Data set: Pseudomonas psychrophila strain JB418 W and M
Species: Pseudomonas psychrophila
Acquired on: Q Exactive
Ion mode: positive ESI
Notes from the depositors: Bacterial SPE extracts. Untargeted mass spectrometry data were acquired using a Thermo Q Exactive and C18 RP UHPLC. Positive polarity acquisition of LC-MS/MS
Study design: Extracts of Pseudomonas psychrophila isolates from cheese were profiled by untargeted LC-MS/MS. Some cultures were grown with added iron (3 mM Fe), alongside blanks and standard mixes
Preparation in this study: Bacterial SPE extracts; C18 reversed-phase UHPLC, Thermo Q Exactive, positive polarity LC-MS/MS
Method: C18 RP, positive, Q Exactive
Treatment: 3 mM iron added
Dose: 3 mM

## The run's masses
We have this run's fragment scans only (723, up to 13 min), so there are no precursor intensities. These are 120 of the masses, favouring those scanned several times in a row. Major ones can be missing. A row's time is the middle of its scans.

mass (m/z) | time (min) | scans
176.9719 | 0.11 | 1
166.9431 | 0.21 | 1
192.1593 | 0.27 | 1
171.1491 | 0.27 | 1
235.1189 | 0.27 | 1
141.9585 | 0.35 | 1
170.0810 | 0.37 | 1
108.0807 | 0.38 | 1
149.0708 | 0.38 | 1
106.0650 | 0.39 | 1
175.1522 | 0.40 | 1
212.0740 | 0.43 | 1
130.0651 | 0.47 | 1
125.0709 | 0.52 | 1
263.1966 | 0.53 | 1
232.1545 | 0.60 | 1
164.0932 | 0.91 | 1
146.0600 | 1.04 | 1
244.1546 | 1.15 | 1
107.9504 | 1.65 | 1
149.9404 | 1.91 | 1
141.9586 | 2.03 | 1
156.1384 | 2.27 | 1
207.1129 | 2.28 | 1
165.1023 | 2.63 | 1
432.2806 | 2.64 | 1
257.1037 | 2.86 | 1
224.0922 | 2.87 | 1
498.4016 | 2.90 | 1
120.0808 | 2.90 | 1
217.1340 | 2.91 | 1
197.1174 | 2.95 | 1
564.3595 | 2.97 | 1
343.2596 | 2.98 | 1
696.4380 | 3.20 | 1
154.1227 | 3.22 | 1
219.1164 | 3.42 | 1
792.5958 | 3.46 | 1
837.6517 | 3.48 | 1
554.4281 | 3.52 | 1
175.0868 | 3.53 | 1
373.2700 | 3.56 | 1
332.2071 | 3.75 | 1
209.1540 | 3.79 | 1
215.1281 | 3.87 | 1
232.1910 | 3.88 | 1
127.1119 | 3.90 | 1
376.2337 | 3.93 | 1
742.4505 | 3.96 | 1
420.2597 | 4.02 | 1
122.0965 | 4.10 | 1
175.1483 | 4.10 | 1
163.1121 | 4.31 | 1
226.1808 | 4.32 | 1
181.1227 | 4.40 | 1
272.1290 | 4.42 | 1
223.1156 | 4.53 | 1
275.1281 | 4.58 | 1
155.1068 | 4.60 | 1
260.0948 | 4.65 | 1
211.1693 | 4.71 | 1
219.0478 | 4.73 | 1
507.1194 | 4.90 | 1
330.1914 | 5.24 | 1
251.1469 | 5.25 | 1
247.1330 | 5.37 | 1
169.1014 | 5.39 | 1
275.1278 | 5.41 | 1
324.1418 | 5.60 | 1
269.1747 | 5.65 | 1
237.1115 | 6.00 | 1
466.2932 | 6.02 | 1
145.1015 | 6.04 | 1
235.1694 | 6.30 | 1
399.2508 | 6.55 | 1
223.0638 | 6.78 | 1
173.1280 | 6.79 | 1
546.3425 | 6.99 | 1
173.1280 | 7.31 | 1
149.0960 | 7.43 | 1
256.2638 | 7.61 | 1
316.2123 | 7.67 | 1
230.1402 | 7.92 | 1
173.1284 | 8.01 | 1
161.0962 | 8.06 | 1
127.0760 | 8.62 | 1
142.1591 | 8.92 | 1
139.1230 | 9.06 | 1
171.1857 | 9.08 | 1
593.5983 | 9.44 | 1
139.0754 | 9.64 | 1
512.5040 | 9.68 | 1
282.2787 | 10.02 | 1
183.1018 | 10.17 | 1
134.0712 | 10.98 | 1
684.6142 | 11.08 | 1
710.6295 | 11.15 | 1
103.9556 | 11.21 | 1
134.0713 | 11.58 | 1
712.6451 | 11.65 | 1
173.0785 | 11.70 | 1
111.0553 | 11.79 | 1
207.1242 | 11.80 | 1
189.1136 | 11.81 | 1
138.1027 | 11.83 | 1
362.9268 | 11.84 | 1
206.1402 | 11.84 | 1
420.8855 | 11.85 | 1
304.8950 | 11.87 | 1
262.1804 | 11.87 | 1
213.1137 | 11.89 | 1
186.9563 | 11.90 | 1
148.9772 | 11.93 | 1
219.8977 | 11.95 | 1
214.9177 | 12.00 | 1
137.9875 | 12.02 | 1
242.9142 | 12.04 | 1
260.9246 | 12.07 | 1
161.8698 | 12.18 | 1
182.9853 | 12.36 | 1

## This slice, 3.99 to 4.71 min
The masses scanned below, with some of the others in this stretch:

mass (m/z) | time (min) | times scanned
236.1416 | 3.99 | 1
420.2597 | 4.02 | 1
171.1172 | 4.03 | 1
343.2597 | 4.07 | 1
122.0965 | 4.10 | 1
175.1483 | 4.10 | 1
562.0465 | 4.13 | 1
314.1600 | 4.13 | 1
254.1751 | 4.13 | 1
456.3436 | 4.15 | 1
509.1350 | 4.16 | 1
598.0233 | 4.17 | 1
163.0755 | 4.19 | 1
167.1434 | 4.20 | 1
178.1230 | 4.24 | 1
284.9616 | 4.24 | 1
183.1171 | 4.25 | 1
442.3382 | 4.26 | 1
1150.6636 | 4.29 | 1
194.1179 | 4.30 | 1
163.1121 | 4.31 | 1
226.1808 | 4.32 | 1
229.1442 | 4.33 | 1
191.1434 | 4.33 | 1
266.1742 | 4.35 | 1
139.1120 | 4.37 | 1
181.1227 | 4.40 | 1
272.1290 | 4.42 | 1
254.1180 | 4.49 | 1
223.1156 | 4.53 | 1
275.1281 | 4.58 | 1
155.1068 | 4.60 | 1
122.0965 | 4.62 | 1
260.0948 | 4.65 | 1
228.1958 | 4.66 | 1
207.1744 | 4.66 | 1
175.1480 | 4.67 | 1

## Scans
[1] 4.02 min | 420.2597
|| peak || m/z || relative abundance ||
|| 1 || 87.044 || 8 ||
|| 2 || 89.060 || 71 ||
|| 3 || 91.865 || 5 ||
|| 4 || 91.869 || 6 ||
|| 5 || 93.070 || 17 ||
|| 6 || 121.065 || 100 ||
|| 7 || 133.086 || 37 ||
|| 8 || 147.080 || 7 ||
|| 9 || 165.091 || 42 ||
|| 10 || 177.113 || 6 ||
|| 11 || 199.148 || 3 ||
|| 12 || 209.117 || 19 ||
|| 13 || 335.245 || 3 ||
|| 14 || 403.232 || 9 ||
[M+NH4]+ of C20H34O8, probably OCCOCCOCCOCCOCCOCCOCCOc1ccccc1. Likely class: Phenol ethers.
Structure candidates for C20H34O8 [M+NH4]+, most likely first:
OCCOCCOCCOCCOCCOCCOCCOc1ccccc1 (0.78)
something else (0.22)
Peak assignments:
209.117 = C12H17O3+ from *CCOCCOCCOc1ccccc1
177.113 = C8H17O4+ from *CCOCCOCCOCCO
165.091 = C10H13O2+ from *CCOCCOc1ccccc1
147.080 = C10H11O+
133.086 = C6H13O3+ from *CCOCCOCCO
121.065 = C8H9O+ from *CCOc1ccccc1
93.070 = C7H9+
89.060 = C4H9O2+ from *CCOCCO
87.044 = C4H7O2+

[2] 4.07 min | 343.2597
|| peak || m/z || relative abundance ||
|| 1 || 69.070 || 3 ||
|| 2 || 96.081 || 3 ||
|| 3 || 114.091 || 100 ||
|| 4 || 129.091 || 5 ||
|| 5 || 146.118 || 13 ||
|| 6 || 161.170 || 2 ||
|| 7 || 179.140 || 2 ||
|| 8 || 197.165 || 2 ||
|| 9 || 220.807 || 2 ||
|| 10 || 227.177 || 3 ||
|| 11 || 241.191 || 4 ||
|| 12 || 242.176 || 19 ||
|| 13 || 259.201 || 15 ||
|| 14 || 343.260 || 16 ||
Likely formula C18H34N2O4 ([M+H]+, ion C18H35N2O4+).
Peak assignments:
343.260 = C18H35N2O4+ (precursor)
259.201 = C13H27N2O3+
242.176 = C13H24NO3+
241.191 = C13H25N2O2+
146.118 = C7H16NO2+
129.091 = C7H13O2+
114.091 = C6H12NO+

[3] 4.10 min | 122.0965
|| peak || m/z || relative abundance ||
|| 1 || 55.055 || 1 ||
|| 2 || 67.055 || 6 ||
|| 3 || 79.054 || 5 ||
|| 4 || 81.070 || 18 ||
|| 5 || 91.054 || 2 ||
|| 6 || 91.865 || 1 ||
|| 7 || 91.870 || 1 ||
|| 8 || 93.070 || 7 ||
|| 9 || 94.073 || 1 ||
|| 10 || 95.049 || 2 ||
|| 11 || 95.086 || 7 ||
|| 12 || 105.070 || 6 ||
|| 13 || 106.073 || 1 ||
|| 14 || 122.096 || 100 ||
Ion formula C8H12N+; adduct and structure open.
Peak assignments:
122.096 = C8H12N+ (precursor)
105.070 = C8H9+
95.086 = C7H11+
93.070 = C7H9+
91.054 = C7H7+
81.070 = C6H9+
79.054 = C6H7+
67.055 = C5H7+
55.055 = C4H7+

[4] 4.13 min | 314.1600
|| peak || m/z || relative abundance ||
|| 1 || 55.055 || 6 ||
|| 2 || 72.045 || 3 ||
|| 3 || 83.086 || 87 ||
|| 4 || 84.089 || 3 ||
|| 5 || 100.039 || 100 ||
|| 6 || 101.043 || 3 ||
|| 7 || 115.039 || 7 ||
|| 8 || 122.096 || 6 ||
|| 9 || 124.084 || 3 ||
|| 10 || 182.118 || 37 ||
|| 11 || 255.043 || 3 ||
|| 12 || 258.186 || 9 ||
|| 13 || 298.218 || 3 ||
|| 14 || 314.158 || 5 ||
Tentative formulas, best first: C15H24NO6+, score 0.88. Assuming C15H24NO6+: assigned ions: 182.118 C10H16NO2+, 122.096 C8H12N+, 115.039 C5H7O3+, 100.039 C4H6NO2+, 83.086 C6H11+, 55.055 C4H7+. Mass differences fit C5H8O4 to 182.118.

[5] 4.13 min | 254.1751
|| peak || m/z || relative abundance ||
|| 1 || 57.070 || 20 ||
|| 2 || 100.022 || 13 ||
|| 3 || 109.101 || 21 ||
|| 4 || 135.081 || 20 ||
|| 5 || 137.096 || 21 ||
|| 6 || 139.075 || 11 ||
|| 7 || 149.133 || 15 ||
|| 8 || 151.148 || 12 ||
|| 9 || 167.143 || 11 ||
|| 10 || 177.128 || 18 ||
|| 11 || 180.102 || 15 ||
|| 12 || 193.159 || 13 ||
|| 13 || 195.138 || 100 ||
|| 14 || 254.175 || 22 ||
Ion formula C14H24NO3+; adduct and structure open.
Peak assignments:
254.175 = C14H24NO3+ (precursor)
195.138 = C12H19O2+
193.159 = C13H21O+
180.102 = C10H14NO2+
177.128 = C12H17O+
167.143 = C11H19O+
151.148 = C11H19+
149.133 = C11H17+
139.075 = C8H11O2+
137.096 = C9H13O+
135.081 = C9H11O+
109.101 = C8H13+
57.070 = C4H9+

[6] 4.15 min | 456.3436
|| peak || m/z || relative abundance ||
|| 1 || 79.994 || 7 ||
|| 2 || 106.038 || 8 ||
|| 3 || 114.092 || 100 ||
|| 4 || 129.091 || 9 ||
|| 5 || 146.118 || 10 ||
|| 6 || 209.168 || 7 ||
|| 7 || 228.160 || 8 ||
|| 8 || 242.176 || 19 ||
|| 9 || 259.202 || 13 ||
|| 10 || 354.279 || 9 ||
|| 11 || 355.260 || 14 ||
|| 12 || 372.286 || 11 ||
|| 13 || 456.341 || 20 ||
Likely formula C24H45N3O5 ([M+H]+, ion C24H46N3O5+). Likely class: Fatty Acyls.
Peak assignments:
456.341 = C24H46N3O5+ (precursor)
372.286 = C19H38N3O4+
355.260 = C19H35N2O4+
259.202 = C13H27N2O3+
242.176 = C13H24NO3+
228.160 = C12H22NO3+
146.118 = C7H16NO2+
129.091 = C7H13O2+
114.092 = C6H12NO+

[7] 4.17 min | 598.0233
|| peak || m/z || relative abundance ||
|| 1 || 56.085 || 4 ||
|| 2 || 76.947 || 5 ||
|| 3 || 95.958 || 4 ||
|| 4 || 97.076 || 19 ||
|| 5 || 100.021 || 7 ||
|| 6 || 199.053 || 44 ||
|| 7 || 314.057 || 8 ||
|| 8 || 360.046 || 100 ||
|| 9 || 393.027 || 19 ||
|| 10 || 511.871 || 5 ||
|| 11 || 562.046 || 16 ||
Mass differences fit HCl to 562.046. Small ions: 97.076 C5H9N2+.

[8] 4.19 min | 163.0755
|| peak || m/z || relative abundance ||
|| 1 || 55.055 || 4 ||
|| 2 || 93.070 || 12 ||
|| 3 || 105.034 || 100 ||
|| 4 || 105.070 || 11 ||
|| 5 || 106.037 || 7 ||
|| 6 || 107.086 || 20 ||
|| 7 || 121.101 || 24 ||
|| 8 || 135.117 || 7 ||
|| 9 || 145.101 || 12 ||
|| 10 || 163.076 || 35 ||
Ion formula C10H11O2+; adduct and structure open.
Structure candidates for C10H10O2 [M+H]+, most likely first:
Allyl benzoate, C=CCOC(=O)c1ccccc1 (0.27)
Benzoylacetone, CC(=O)CC(=O)c1ccccc1 (0.10)
cyclopropyl benzoate, O=C(OC1CC1)c1ccccc1 (0.06)
something else (0.57)
Peak assignments:
163.076 = C10H11O2+ (precursor)
107.086 = C8H11+
105.070 = C8H9+
105.034 = C7H5O+
93.070 = C7H9+
55.055 = C4H7+

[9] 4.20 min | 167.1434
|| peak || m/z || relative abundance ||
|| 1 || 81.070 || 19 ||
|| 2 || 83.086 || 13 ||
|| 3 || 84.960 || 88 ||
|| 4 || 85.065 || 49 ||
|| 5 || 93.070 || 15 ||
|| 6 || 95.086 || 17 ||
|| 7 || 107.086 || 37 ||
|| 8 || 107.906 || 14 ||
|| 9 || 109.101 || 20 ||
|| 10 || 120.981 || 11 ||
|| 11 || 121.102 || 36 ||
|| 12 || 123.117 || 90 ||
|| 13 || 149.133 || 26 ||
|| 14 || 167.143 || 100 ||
Ion formula C11H19O+; adduct and structure open.
Structure candidates for C11H18O [M+H]+, most likely first:
2,6,6-Trimethyl-1-cyclohexene-1-acetaldehyde, CC1=C(CC=O)C(C)(C)CCC1 (0.24)
something else (0.76)
Peak assignments:
167.143 = C11H19O+ (precursor)
149.133 = C11H17+
123.117 = C9H15+
121.102 = C9H13+
109.101 = C8H13+
107.086 = C8H11+
95.086 = C7H11+
93.070 = C7H9+
85.065 = C5H9O+
83.086 = C6H11+
81.070 = C6H9+

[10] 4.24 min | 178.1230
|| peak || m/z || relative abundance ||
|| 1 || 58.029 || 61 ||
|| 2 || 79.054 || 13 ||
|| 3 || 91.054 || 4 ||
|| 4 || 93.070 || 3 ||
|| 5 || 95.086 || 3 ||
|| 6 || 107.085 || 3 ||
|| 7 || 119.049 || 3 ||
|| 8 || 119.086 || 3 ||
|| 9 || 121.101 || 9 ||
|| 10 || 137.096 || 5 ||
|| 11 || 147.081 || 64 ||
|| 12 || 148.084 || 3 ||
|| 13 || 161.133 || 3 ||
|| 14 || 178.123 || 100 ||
Likely formula C11H15NO ([M+H]+, ion C11H16NO+).
Structure candidates for C11H15NO [M+H]+, most likely first:
N-methyl-4-propylbenzamide, CCCc1ccc(C(=O)NC)cc1 (0.10)
N-methyl-4-propan-2-ylbenzamide, CNC(=O)c1ccc(C(C)C)cc1 (0.04)
something else (0.86)
Peak assignments:
178.123 = C11H16NO+ (precursor)
147.081 = C10H11O+
137.096 = C9H13O+
121.101 = C9H13+
119.086 = C9H11+
119.049 = C8H7O+
95.086 = C7H11+
93.070 = C7H9+
91.054 = C7H7+
79.054 = C6H7+
58.029 = C2H4NO+

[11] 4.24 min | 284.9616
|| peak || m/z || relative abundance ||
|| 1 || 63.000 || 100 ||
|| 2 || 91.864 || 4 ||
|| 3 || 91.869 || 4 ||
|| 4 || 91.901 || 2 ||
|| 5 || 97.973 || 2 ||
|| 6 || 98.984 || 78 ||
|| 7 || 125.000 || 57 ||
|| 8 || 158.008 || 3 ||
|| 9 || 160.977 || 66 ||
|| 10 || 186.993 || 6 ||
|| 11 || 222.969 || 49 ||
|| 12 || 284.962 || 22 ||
Tris(2-chloroethyl) phosphate, C6H12Cl3O4P, [M+H]+, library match (level 2). SMILES O=P(OCCCl)(OCCCl)OCCCl

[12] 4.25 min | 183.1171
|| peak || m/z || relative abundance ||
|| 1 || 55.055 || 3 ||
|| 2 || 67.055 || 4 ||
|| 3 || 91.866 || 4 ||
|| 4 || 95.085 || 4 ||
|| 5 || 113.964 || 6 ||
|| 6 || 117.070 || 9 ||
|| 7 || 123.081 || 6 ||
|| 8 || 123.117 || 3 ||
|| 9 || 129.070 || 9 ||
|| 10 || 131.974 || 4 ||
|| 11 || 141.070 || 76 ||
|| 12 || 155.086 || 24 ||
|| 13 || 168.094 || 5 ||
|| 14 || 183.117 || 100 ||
Ion formula C14H15+; adduct and structure open.
Peak assignments:
183.117 = C14H15+ (precursor)
155.086 = C12H11+
141.070 = C11H9+
129.070 = C10H9+
117.070 = C9H9+
95.085 = C7H11+
67.055 = C5H7+
55.055 = C4H7+

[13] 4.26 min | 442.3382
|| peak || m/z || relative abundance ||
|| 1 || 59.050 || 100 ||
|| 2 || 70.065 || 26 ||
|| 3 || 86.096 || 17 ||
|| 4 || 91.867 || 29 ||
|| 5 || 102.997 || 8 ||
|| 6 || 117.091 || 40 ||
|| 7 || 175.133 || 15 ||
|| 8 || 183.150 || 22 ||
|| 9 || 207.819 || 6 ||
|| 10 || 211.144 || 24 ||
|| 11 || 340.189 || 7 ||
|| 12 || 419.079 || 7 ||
Ion formula C21H48NO8+; adduct and structure open. Likely class: Organooxygen compounds.
Peak assignments:
175.133 = C9H19O3+
117.091 = C6H13O2+
59.050 = C3H7O+

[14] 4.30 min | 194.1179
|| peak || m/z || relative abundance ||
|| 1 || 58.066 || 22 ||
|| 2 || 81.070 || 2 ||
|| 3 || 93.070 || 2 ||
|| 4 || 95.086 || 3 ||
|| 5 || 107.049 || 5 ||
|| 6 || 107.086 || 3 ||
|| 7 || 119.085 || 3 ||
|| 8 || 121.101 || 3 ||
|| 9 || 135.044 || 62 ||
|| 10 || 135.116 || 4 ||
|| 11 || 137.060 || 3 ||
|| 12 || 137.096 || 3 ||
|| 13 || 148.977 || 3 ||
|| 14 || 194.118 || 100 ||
Ion formula C11H16NO2+; adduct and structure open.
Peak assignments:
194.118 = C11H16NO2+ (precursor)
137.096 = C9H13O+
137.060 = C8H9O2+
135.116 = C10H15+
135.044 = C8H7O2+
121.101 = C9H13+
119.085 = C9H11+
107.086 = C8H11+
107.049 = C7H7O+
95.086 = C7H11+
93.070 = C7H9+
58.066 = C3H8N+

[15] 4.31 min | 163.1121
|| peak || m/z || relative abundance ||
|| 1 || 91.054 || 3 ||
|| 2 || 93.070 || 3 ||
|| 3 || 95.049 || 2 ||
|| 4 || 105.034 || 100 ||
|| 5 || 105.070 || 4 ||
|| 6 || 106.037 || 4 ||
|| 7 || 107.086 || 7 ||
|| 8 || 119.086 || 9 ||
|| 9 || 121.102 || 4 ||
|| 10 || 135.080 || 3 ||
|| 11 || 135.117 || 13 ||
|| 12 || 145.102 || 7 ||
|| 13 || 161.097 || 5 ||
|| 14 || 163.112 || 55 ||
Ion formula C11H15O+; adduct and structure open.
Peak assignments:
163.112 = C11H15O+ (precursor)
145.102 = C11H13+
135.117 = C10H15+
119.086 = C9H11+
107.086 = C8H11+
105.070 = C8H9+
105.034 = C7H5O+

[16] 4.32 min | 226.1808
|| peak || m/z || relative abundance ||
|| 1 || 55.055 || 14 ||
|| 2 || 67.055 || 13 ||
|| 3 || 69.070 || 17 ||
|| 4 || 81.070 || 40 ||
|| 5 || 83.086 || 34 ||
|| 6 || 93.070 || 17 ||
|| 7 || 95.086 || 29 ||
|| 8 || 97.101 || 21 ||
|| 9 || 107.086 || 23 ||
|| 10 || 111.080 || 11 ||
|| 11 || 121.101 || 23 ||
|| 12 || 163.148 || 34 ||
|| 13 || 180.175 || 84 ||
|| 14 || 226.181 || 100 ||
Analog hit: FA 13:1;O2 | [M+H-H2O]+ | delta -0.9840 | +HN -O. 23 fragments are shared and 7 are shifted. That gives C13H24NO2+. Likely change: O replaced by NH (such as acid to amide). The link is tentative.
Peak assignments:
226.181 = C13H24NO2+ (precursor)
180.175 = C12H22N+
163.148 = C12H19+
121.101 = C9H13+
111.080 = C7H11O+
107.086 = C8H11+
97.101 = C7H13+
95.086 = C7H11+
93.070 = C7H9+
83.086 = C6H11+
81.070 = C6H9+
69.070 = C5H9+
67.055 = C5H7+
55.055 = C4H7+

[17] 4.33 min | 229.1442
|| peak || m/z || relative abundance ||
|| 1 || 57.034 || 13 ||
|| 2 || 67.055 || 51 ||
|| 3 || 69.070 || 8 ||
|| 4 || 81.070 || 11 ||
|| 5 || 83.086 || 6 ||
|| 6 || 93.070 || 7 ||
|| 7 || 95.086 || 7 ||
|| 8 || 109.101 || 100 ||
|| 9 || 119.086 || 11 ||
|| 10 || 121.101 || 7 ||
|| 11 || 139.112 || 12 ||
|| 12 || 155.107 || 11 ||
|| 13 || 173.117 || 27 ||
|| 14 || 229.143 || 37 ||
Likely formula C12H20O4 ([M+H]+, ion C12H21O4+).
Peak assignments:
229.143 = C12H21O4+ (precursor)
173.117 = C9H17O3+
155.107 = C9H15O2+
139.112 = C9H15O+
121.101 = C9H13+
119.086 = C9H11+
109.101 = C8H13+
95.086 = C7H11+
93.070 = C7H9+
83.086 = C6H11+
81.070 = C6H9+
69.070 = C5H9+
67.055 = C5H7+
57.034 = C3H5O+

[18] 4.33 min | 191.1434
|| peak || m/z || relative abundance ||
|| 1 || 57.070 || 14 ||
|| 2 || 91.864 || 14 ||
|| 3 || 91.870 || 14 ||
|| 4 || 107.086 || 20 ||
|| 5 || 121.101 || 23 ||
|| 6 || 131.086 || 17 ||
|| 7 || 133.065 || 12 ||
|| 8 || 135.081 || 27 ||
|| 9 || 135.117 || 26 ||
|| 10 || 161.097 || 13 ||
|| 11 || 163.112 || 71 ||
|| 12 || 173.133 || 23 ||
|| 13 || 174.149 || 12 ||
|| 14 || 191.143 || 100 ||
Ion formula C13H19O+; adduct and structure open.
Peak assignments:
191.143 = C13H19O+ (precursor)
173.133 = C13H17+
163.112 = C11H15O+
161.097 = C11H13O+
135.117 = C10H15+
135.081 = C9H11O+
133.065 = C9H9O+
131.086 = C10H11+
121.101 = C9H13+
107.086 = C8H11+
57.070 = C4H9+

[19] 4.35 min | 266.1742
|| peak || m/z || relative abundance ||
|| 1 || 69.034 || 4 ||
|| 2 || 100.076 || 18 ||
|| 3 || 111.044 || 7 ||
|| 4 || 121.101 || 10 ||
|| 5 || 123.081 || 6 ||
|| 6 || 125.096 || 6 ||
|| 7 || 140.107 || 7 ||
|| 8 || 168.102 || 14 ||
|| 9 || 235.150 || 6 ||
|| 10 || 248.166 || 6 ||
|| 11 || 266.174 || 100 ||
Small ions: 140.107 C8H14NO+, 125.096 C8H13O+, 123.081 C8H11O+, 121.101 C9H13+, 111.044 C6H7O2+, 100.076 C5H10NO+, 69.034 C4H5O+.

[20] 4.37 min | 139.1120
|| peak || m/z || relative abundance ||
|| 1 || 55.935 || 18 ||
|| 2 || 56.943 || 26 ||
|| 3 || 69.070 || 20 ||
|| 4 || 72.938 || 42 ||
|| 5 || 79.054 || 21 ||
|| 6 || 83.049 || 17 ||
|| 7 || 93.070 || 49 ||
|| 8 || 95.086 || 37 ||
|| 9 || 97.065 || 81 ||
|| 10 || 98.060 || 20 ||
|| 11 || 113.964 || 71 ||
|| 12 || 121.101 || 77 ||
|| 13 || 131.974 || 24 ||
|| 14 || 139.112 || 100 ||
Tentative composition C9H15O+. The call may need more than this one scan.
Peak assignments:
139.112 = C9H15O+ (precursor)
121.101 = C9H13+
97.065 = C6H9O+
95.086 = C7H11+
93.070 = C7H9+
83.049 = C5H7O+
79.054 = C6H7+
69.070 = C5H9+

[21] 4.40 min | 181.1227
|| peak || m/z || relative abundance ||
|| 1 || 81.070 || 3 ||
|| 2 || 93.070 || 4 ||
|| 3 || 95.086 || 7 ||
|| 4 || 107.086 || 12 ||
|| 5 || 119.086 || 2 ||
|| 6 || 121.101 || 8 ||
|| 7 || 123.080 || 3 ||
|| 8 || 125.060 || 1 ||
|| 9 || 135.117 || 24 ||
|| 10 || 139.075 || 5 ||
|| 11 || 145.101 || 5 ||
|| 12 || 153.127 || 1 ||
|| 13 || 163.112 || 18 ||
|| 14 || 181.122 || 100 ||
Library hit: Dihydroactinidiolide; C11H16O2; [M+H]+; CC1(C)CCCC2(C)OC(=O)C=C12. (Benzofurans).
Peak assignments:
181.122 = C11H17O2+ (precursor)
163.112 = C11H15O+
153.127 = C10H17O+
145.101 = C11H13+
139.075 = C8H11O2+
135.117 = C10H15+
125.060 = C7H9O2+
123.080 = C8H11O+
121.101 = C9H13+
119.086 = C9H11+
107.086 = C8H11+
95.086 = C7H11+
93.070 = C7H9+
81.070 = C6H9+

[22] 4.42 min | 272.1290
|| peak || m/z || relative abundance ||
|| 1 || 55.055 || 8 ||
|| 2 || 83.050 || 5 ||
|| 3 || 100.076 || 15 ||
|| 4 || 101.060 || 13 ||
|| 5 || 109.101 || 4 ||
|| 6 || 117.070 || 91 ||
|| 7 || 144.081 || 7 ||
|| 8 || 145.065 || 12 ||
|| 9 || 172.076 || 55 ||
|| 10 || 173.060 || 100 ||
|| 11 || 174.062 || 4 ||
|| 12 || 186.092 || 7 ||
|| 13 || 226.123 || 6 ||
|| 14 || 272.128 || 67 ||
Tentative composition C16H18NO3+.
Peak assignments:
272.128 = C16H18NO3+ (precursor)
226.123 = C15H16NO+
186.092 = C12H12NO+
173.060 = C11H9O2+
172.076 = C11H10NO+
145.065 = C10H9O+
144.081 = C10H10N+
117.070 = C9H9+
109.101 = C8H13+
101.060 = C5H9O2+
100.076 = C5H10NO+
83.050 = C5H7O+
55.055 = C4H7+

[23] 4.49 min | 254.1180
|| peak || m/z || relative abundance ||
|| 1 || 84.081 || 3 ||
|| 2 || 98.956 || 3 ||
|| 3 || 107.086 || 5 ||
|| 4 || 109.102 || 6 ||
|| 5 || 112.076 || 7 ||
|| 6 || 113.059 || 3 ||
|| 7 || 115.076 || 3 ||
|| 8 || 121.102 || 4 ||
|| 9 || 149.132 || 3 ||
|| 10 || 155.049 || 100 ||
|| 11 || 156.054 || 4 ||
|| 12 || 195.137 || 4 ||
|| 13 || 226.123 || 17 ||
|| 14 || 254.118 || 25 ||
Likely formula C16H15NO2 ([M+H]+, ion C16H16NO2+).
Peak assignments:
254.118 = C16H16NO2+ (precursor)
226.123 = C15H16NO+
155.049 = C11H7O+
112.076 = C6H10NO+
107.086 = C8H11+

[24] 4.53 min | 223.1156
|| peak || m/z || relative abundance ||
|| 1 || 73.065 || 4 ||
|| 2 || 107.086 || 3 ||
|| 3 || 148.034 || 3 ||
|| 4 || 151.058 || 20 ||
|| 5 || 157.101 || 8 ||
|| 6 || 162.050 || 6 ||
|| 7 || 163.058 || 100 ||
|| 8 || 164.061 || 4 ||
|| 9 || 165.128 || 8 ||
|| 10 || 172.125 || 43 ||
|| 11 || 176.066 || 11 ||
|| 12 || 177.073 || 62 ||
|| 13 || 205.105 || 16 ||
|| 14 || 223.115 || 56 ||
Likely formula C13H18OS ([M+H]+, ion C13H19OS+). Likely class: Thiophenols.
Peak assignments:
223.115 = C13H19OS+ (precursor)
205.105 = C13H17S+
177.073 = C11H13S+
176.066 = C11H12S+•
172.125 = C13H16+•
165.128 = C11H17O+
163.058 = C10H11S+
157.101 = C12H13+
151.058 = C9H11S+
73.065 = C4H9O+

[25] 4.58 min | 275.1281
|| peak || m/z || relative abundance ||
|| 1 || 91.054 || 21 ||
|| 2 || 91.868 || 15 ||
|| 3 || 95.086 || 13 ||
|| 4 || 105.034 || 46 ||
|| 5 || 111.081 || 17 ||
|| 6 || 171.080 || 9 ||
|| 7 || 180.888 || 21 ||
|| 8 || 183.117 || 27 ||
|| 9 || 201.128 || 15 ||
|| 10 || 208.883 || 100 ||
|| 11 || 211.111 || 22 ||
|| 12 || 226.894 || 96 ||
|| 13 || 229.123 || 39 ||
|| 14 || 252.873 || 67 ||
Ion formula C16H19O4+; adduct and structure open. Much of the strong signal is not assigned to this ion.

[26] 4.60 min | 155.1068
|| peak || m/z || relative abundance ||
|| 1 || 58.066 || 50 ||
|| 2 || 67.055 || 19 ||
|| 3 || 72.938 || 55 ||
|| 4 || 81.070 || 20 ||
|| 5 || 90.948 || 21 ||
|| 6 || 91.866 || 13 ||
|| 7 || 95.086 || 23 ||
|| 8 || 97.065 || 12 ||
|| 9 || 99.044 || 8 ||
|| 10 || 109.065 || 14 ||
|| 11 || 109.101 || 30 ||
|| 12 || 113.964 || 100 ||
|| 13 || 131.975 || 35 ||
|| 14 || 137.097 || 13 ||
Likely formula C9H14O2 ([M+H]+, ion C9H15O2+). Much of the strong signal is not assigned to this ion.

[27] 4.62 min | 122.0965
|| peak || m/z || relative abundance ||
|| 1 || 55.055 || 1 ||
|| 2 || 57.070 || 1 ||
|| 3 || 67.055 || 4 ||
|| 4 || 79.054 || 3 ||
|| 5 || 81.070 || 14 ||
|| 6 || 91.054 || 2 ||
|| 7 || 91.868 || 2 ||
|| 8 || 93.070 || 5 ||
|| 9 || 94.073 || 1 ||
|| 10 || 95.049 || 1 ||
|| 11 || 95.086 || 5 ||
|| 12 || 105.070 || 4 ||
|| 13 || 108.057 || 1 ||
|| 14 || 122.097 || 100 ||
Ion formula C8H12N+; adduct and structure open.
Peak assignments:
122.097 = C8H12N+ (precursor)
105.070 = C8H9+
95.086 = C7H11+
93.070 = C7H9+
91.054 = C7H7+
81.070 = C6H9+
79.054 = C6H7+
67.055 = C5H7+
57.070 = C4H9+
55.055 = C4H7+

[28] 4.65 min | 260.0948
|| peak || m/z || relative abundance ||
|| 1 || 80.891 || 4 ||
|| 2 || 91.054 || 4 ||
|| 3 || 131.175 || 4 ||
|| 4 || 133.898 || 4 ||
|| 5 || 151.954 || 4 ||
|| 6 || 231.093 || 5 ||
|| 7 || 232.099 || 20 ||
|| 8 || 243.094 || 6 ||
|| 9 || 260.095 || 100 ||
Mass differences fit CO to 232.099. Small ions: 91.054 C7H7+.

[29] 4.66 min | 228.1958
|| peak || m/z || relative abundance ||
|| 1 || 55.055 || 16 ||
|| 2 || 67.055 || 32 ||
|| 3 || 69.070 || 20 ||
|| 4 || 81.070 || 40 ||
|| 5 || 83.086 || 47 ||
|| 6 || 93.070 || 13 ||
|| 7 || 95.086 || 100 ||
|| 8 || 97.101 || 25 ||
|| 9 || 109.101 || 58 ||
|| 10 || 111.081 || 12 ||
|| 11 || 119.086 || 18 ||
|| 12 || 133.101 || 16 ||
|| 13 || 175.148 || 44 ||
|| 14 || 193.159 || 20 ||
Ion formula C13H26NO2+; adduct and structure open. Likely class: Fatty Acyls.
Peak assignments:
193.159 = C13H21O+
175.148 = C13H19+
133.101 = C10H13+
119.086 = C9H11+
111.081 = C7H11O+
109.101 = C8H13+
97.101 = C7H13+
95.086 = C7H11+
93.070 = C7H9+
83.086 = C6H11+
81.070 = C6H9+
69.070 = C5H9+
67.055 = C5H7+
55.055 = C4H7+

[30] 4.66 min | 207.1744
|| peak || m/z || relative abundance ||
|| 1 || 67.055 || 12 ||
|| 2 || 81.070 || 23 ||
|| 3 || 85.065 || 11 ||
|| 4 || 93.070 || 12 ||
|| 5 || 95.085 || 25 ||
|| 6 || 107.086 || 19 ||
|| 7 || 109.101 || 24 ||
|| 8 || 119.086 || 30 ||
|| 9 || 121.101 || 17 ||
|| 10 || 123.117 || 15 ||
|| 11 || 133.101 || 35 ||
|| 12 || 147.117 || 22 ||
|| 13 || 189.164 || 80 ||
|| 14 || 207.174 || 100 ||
Ion formula C14H23O+; adduct and structure open.
Peak assignments:
207.174 = C14H23O+ (precursor)
189.164 = C14H21+
147.117 = C11H15+
133.101 = C10H13+
123.117 = C9H15+
121.101 = C9H13+
119.086 = C9H11+
109.101 = C8H13+
107.086 = C8H11+
95.085 = C7H11+
93.070 = C7H9+
85.065 = C5H9O+
81.070 = C6H9+
67.055 = C5H7+

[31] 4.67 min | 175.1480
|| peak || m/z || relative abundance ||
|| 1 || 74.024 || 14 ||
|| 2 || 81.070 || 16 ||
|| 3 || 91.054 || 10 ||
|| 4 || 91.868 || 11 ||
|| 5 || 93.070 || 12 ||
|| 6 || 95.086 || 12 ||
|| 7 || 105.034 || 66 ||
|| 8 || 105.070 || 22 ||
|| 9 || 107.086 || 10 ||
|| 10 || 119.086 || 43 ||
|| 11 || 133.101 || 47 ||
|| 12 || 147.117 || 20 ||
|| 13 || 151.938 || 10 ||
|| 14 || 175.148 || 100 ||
Ion formula C13H19+; adduct and structure open. May be an in-source fragment.
Peak assignments:
175.148 = C13H19+ (precursor)
147.117 = C11H15+
133.101 = C10H13+
119.086 = C9H11+
107.086 = C8H11+
105.070 = C8H9+
95.086 = C7H11+
93.070 = C7H9+
91.054 = C7H7+
81.070 = C6H9+

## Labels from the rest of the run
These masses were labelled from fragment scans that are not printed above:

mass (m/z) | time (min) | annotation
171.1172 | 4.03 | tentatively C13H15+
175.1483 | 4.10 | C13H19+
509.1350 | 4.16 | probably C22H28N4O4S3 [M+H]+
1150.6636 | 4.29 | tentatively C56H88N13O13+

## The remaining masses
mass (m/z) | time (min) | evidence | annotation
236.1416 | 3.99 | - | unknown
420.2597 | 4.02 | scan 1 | likely OCCOCCOCCOCCOCCOCCOCCOc1ccccc1, C20H34O8 [M+NH4]+, usually a lab contaminant
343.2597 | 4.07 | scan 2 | probably C18H34N2O4 [M+H]+
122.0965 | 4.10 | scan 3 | C8H12N+
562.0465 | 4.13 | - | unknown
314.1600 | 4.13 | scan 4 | unknown
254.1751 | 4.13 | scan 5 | C14H24NO3+
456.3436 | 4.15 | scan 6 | probably C24H45N3O5 [M+H]+
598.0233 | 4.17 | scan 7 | unknown
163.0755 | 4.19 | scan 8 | C10H11O2+
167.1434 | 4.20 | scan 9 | C11H19O+
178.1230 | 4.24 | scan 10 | probably C11H15NO [M+H]+
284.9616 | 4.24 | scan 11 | putatively Tris(2-chloroethyl) phosphate, C6H12Cl3O4P [M+H]+, usually a lab contaminant
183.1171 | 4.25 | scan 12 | C14H15+
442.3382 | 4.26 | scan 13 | C21H48NO8+
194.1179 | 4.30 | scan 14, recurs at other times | C11H16NO2+ (perhaps background, or a peak's tail)
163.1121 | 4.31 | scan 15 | C11H15O+
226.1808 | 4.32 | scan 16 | C13H24NO2+
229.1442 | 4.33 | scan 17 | probably C12H20O4 [M+H]+
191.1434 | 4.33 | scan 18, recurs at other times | C13H19O+ (perhaps background, or a peak's tail)
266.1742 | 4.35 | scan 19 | unknown
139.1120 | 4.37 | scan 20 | tentatively C9H15O+
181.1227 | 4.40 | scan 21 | putatively Dihydroactinidiolide, C11H16O2 [M+H]+
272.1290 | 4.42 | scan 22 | tentatively C16H18NO3+
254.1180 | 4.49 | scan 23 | probably C16H15NO2 [M+H]+
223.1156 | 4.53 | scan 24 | probably C13H18OS [M+H]+
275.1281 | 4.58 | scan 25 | probably C16H19O4+ (the spectrum may be mixed)
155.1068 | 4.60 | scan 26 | probably C9H14O2 [M+H]+ (the spectrum may be mixed)
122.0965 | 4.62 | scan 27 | C8H12N+
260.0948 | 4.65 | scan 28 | unknown
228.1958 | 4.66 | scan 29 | C13H26NO2+
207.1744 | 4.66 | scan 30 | C14H23O+
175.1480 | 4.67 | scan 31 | C13H19+